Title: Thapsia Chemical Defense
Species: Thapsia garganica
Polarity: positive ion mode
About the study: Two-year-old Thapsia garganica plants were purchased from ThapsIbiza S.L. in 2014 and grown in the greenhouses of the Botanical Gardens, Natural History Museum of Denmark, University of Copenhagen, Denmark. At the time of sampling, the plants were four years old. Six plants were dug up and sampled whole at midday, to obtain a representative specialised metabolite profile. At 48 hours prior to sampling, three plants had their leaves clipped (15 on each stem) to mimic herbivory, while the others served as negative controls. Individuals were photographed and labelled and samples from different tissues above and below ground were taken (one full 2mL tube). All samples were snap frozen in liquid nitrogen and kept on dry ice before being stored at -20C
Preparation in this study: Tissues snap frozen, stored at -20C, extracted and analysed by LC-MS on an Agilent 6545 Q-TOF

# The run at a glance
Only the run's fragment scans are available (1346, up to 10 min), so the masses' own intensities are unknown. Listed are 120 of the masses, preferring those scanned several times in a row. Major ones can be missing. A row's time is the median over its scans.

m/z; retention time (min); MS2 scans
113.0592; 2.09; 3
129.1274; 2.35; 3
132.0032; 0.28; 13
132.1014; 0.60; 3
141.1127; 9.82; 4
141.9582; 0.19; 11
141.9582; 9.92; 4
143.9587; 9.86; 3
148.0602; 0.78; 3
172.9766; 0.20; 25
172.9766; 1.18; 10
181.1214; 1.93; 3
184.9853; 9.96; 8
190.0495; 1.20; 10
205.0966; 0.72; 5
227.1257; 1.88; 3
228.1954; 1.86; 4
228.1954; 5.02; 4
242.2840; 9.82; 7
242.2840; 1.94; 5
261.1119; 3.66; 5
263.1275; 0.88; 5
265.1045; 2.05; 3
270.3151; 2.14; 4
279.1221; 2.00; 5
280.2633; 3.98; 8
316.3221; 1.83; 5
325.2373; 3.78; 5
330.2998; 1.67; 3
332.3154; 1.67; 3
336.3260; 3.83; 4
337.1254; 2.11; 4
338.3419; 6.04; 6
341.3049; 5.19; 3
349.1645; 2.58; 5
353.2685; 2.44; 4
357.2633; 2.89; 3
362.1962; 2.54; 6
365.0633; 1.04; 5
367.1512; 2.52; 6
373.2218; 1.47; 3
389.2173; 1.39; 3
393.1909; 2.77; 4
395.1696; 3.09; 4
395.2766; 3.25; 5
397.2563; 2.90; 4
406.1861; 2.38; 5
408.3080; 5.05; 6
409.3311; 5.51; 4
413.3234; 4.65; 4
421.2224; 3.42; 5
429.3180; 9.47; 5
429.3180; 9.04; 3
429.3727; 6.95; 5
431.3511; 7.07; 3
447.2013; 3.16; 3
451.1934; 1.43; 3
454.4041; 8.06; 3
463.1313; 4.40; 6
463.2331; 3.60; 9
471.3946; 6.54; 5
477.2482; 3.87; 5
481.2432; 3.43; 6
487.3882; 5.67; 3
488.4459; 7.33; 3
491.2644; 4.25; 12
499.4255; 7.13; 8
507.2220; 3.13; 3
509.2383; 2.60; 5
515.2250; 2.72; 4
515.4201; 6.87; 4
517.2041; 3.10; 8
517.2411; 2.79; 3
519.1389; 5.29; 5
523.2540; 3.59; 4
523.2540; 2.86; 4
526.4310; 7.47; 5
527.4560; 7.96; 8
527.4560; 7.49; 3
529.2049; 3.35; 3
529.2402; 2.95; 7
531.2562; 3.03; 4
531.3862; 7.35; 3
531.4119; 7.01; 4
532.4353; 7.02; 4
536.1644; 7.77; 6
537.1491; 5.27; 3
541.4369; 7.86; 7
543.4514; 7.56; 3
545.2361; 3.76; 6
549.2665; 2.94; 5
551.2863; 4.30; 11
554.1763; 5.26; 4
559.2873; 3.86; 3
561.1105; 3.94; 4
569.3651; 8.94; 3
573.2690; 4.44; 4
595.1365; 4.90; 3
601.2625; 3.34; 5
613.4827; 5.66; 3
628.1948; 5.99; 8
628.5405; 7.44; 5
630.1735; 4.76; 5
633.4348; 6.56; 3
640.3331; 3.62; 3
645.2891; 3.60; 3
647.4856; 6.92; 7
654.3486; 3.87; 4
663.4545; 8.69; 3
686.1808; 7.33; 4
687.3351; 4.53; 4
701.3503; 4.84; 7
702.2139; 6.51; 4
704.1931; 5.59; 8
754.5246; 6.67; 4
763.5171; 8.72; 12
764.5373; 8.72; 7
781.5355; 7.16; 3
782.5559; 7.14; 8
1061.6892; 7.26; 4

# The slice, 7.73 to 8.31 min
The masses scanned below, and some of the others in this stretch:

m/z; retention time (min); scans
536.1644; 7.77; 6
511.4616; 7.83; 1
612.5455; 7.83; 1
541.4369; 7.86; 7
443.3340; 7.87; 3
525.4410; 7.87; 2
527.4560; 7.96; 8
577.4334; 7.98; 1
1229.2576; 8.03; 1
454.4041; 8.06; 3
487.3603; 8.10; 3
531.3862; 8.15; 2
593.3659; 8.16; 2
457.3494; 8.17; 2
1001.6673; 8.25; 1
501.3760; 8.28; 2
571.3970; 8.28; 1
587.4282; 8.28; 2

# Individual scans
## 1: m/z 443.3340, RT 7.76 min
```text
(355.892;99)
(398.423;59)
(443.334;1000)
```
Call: Best ion formula, uncertain: C23H48NaO6+. A better scan would help confirm this.

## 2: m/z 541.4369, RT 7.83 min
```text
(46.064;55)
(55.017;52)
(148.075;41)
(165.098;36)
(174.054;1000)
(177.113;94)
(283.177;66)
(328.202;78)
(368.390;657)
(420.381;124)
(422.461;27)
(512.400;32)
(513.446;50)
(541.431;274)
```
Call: Fragments with one fitting formula: 55.017 C3H3O+, 46.064 C2H8N+. Formula: undetermined. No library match.

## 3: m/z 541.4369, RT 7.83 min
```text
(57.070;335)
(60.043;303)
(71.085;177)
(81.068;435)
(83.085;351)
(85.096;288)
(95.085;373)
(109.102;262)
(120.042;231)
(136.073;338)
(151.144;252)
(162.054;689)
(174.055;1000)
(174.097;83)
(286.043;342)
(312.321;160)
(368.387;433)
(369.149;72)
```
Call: Fragments with one fitting formula: 109.102 C8H13+, 95.085 C7H11+, 83.085 C6H11+, 71.085 C5H11+, 57.070 C4H9+. Formula: undetermined. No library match.

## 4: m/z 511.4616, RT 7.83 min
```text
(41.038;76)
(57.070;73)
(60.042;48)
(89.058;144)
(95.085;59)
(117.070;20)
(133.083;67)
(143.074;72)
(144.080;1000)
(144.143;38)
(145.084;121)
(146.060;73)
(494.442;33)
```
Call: [M+H]+ of C34H58N2O; a weak lead is tryptamine-C24:0, CCCCCCCCCCCCCCCCCCCCCCCC(=O)NCCc1c[nH]c2ccccc12 or something close to it. Confidence 0.68. Class: Indoles and derivatives.
Peaks:
146.060 C9H8NO+
144.080 C10H10N+
95.085 C7H11+
57.070 C4H9+
41.038 C3H5+

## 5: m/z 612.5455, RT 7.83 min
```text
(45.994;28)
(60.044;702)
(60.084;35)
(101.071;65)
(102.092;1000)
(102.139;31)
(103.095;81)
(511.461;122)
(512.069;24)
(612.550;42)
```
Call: Fragments with one fitting formula: 101.071 C4H9N2O+, 60.044 C2H6NO+. Ranked ion formulas (unconfirmed): C39H70N3O2+, score 0.22. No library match.

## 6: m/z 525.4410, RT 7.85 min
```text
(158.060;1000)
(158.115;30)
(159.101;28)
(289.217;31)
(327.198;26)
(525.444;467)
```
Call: Best ion formula, uncertain: C34H57N2O2+. Confidence 0.71.
Peaks:
525.444 C34H57N2O2+ (precursor)
158.060 C10H8NO+

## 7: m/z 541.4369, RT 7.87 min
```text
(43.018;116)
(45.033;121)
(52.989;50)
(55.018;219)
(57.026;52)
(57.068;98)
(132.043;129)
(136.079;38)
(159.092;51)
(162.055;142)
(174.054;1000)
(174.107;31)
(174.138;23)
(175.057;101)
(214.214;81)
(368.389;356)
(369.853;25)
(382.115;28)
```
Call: Fragments with one fitting formula: 55.018 C3H3O+, 45.033 C2H5O+, 43.018 C2H3O+. Formula: undetermined. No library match.

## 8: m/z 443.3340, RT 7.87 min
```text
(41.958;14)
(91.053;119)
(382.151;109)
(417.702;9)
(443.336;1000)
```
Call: Best ion formula, uncertain: C23H48NaO6+. A better scan would help confirm this.

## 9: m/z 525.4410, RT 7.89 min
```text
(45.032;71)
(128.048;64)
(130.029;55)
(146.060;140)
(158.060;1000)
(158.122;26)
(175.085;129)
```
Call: Best ion formula, uncertain: C34H57N2O2+. A better scan would help confirm this. Confidence 0.69.
Peaks:
175.085 C10H11N2O+
158.060 C10H8NO+
146.060 C9H8NO+
128.048 C9H6N+

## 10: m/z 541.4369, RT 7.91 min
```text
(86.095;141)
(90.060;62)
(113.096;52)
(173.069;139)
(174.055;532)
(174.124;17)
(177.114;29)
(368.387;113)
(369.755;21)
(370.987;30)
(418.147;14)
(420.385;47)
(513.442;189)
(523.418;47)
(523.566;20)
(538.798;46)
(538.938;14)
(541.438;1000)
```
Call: Mass differences fit CO to 513.442. Ranked ion formulas (unconfirmed): C34H57N2O3+, score 0.15. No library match.

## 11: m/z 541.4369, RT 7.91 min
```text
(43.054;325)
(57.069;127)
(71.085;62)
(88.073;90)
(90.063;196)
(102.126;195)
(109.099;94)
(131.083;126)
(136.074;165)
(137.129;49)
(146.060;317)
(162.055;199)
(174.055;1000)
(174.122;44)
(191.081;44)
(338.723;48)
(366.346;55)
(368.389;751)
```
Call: Fragments with one fitting formula: 71.085 C5H11+, 57.069 C4H9+, 43.054 C3H7+. Formula: undetermined. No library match.

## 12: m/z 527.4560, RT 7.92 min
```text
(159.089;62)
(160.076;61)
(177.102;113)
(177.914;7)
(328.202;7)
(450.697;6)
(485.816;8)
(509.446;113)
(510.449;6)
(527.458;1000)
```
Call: C34H59N2O2+; most likely C34H58N2O2 as [M+H]+. No structure assigned. Confidence 0.97. Class: Indoles and derivatives.
Chance of each structure for C34H58N2O2 [M+H]+:
N-lignoceroyl-5-hydroxytryptamide, CCCCCCCCCCCCCCCCCCCCCCCC(=O)NCCc1c[nH]c2ccc(O)cc12 22%
something else 78%
Peaks:
527.458 C34H59N2O2+ (precursor)
509.446 C34H57N2O+ (loss of H2O)
177.102 C10H13N2O+
160.076 C10H10NO+

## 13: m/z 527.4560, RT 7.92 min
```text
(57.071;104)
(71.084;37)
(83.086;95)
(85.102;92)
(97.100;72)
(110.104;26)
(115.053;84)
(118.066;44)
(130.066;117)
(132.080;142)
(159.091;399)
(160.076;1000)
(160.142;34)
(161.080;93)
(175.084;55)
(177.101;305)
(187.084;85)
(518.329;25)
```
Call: [M+H]+ of C34H58N2O2; probably N-lignoceroyl-5-hydroxytryptamide, CCCCCCCCCCCCCCCCCCCCCCCC(=O)NCCc1c[nH]c2ccc(O)cc12 or a near isomer. Confidence 0.75. Class: Indoles and derivatives.
Peaks:
160.076 C10H10NO+
159.091 C10H11N2+
132.080 C9H10N+
130.066 C9H8N+
118.066 C8H8N+
115.053 C9H7+
85.102 C6H13+
83.086 C6H11+
57.071 C4H9+

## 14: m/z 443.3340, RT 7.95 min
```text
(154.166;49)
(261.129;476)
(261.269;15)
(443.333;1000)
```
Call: Best ion formula, uncertain: C23H48NaO6+. Confidence 0.81. Class: Organooxygen compounds.
Chance of each structure for C23H48O6 [M+Na]+:
2-[2-[2-[2-(2-tridecoxyethoxy)ethoxy]ethoxy]ethoxy]ethanol, CCCCCCCCCCCCCOCCOCCOCCOCCOCCO 27%
CC(C)CCCCCCCCCCOCCOCCOCCOCCOCCO 6%
something else 67%
Peaks:
443.333 C23H48NaO6+ (precursor)
261.129 C10H22NaO6+ (loss of C13H26)

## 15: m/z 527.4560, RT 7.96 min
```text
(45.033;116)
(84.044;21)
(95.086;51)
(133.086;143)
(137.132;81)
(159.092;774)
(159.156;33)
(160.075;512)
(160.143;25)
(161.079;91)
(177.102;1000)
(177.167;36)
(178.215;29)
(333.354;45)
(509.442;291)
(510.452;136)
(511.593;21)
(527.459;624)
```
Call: [M+H]+ of C34H58N2O2; probably N-lignoceroyl-5-hydroxytryptamide, CCCCCCCCCCCCCCCCCCCCCCCC(=O)NCCc1c[nH]c2ccc(O)cc12 or a near isomer. Confidence 0.76. Class: Indoles and derivatives.
Peaks:
527.459 C34H59N2O2+ (precursor)
510.452 C34H58N2O+•
509.442 C34H57N2O+ (loss of H2O)
177.102 C10H13N2O+
160.075 C10H10NO+
159.092 C10H11N2+
137.132 C10H17+
95.086 C7H11+
45.033 C2H5O+

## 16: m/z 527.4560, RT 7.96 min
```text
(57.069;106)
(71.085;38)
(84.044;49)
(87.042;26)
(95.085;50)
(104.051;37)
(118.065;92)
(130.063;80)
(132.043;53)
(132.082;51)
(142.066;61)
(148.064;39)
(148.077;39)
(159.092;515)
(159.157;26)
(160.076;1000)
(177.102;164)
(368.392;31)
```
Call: [M+H]+ of C34H58N2O2; probably N-lignoceroyl-5-hydroxytryptamide, CCCCCCCCCCCCCCCCCCCCCCCC(=O)NCCc1c[nH]c2ccc(O)cc12 or a near isomer. Confidence 0.76. Class: Indoles and derivatives.
Peaks:
177.102 C10H13N2O+
160.076 C10H10NO+
159.092 C10H11N2+
142.066 C10H8N+
118.065 C8H8N+
95.085 C7H11+
84.044 C4H6NO+
57.069 C4H9+

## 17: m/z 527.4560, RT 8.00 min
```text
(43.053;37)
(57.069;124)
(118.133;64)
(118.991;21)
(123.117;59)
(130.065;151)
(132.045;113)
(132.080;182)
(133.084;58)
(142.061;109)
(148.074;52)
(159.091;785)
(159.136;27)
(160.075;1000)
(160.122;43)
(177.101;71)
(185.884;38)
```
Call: [M+H]+ of C34H58N2O2; probably N-lignoceroyl-5-hydroxytryptamide, CCCCCCCCCCCCCCCCCCCCCCCC(=O)NCCc1c[nH]c2ccc(O)cc12 or a near isomer. Confidence 0.75. Class: Indoles and derivatives.
Peaks:
177.101 C10H13N2O+
160.075 C10H10NO+
159.091 C10H11N2+
132.080 C9H10N+
132.045 C8H6NO+
130.065 C9H8N+
123.117 C9H15+
57.069 C4H9+

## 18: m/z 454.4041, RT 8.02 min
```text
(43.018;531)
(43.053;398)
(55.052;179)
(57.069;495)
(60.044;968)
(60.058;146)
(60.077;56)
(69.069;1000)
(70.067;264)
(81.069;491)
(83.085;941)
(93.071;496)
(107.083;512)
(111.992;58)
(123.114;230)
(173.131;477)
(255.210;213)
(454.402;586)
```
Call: Best ion formula, uncertain: C31H52NO+. Confidence 0.55.
Peaks:
454.402 C31H52NO+ (precursor)
255.210 C19H27+ (loss of C12H25NO)
173.131 C13H17+
83.085 C6H11+
69.069 C5H9+
60.044 C2H6NO+
57.069 C4H9+
43.053 C3H7+
43.018 C2H3O+

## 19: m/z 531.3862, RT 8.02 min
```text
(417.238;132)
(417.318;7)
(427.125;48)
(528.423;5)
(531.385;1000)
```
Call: Composition C27H56NaO8+; not identified further. This ion alone may not settle the call.

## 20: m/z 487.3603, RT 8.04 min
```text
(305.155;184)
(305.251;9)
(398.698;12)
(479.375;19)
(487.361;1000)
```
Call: [M+Na]+ of C25H52O7; a weak lead is CCCCCCCCCCCCCOCCOCCOCCOCCOCCOCCO or something close to it. Confidence 0.55.
Peaks:
487.361 C25H52NaO7+ (precursor)
305.155 C12H26NaO7+ (loss of C13H26)

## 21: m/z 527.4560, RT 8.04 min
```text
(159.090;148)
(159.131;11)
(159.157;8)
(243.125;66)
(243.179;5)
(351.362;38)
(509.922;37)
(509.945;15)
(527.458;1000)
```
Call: [M+H]+ of C34H58N2O2; a weak lead is N-lignoceroyl-5-hydroxytryptamide, CCCCCCCCCCCCCCCCCCCCCCCC(=O)NCCc1c[nH]c2ccc(O)cc12 or something close to it. A better scan would help confirm this. Confidence 0.51.
Chance of each structure for C34H58N2O2 [M+H]+:
N-lignoceroyl-5-hydroxytryptamide, CCCCCCCCCCCCCCCCCCCCCCCC(=O)NCCc1c[nH]c2ccc(O)cc12 16%
something else 84%
Peaks:
527.458 C34H59N2O2+ (precursor)
351.362 C24H47O+ (loss of C10H12N2O)
243.125 C15H17NO2+•
159.090 C10H11N2+

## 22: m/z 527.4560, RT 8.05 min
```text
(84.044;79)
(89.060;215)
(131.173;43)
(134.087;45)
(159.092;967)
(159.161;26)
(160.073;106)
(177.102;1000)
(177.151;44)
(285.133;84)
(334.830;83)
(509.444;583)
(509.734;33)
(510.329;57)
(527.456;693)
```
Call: C34H59N2O2+; most likely C34H58N2O2 as [M+H]+. No structure assigned. Confidence 0.96. Class: Indoles and derivatives.
Chance of each structure for C34H58N2O2 [M+H]+:
N-lignoceroyl-5-hydroxytryptamide, CCCCCCCCCCCCCCCCCCCCCCCC(=O)NCCc1c[nH]c2ccc(O)cc12 22%
something else 78%
Peaks:
527.456 C34H59N2O2+ (precursor)
509.444 C34H57N2O+ (loss of H2O)
177.102 C10H13N2O+
159.092 C10H11N2+
84.044 C4H6NO+

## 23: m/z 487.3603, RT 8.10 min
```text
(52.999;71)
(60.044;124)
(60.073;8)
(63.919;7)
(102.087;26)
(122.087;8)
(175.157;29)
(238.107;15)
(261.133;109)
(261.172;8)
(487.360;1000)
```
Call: Best ion formula, uncertain: C25H52NaO7+. A better scan would help confirm this.

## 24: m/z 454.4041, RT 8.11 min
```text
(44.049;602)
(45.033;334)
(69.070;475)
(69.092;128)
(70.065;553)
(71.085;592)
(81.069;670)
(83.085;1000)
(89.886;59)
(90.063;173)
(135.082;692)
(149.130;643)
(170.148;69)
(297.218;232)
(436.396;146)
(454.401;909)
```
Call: Best ion formula, uncertain: C31H52NO+. Confidence 0.64.
Chance of each structure:
C=CC(=O)N(C)C1CCC2(C)C(=CCC3C2CCC2(C)C(C(C)CCCC(C)C)CCC32)C1 as [M+H]+ 13%
CON=C1CCC2(C)C3=C(CCC2C1(C)C)C1(C)CCC(C(C)CCC=C(C)C)C1(C)CC3 as [M+H]+ 7%
N-[2-(4-methoxyphenyl)ethyl]docos-13-enamide, CCCCCCCCC=CCCCCCCCCCCCC(=O)NCCc1ccc(OC)cc1 as [M+H-H2O]+ 6%
something else 74%
Peaks:
454.401 C31H52NO+ (precursor)
83.085 C6H11+
81.069 C6H9+
71.085 C5H11+
70.065 C4H8N+
69.070 C5H9+
45.033 C2H5O+
44.049 C2H6N+

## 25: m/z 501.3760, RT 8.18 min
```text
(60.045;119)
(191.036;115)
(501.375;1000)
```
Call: Best ion formula, uncertain: C26H54NaO7+. A better scan would help confirm this.

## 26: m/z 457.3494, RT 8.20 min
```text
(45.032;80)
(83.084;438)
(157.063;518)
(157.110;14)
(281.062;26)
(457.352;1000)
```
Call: Best ion formula, uncertain: C24H50NaO6+. A better scan would help confirm this.

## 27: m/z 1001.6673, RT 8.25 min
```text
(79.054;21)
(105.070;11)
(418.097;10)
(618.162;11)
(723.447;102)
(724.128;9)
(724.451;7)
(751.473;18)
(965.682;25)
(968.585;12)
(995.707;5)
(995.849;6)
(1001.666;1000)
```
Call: Fragments with one fitting formula: 105.070 C8H9+, 79.054 C6H7+. Formula: undetermined. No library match.

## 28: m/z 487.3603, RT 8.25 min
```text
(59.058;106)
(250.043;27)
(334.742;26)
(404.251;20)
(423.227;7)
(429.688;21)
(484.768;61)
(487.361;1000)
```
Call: Best ion formula, uncertain: C25H52NaO7+. A better scan would help confirm this.

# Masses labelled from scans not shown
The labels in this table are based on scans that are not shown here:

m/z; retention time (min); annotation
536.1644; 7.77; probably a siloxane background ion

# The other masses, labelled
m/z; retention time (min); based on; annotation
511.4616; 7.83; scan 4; tentatively tryptamine-C24:0 or an isomer, C34H58N2O [M+H]+
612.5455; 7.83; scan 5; unassigned
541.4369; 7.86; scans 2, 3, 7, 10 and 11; unassigned
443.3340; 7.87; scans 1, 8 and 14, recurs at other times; tentatively C23H48NaO6+ (perhaps background, or a peak's tail)
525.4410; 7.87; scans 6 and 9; tentatively C34H57N2O2+
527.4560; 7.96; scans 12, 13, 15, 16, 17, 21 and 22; likely N-lignoceroyl-5-hydroxytryptamide or an isomer, C34H58N2O2 [M+H]+
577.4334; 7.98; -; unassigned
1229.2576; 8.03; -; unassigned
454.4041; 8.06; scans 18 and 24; tentatively C31H52NO+
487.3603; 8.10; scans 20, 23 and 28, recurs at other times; tentatively CCCCCCCCCCCCCOCCOCCOCCOCCOCCOCCO or an isomer, C25H52O7 [M+Na]+, usually a lab contaminant (perhaps background, or a peak's tail)
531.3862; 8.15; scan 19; probably C27H56NaO8+
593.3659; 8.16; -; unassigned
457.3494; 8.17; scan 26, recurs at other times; tentatively C24H50NaO6+ (perhaps background, or a peak's tail)
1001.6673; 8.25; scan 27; unassigned
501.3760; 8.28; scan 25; tentatively C26H54NaO7+
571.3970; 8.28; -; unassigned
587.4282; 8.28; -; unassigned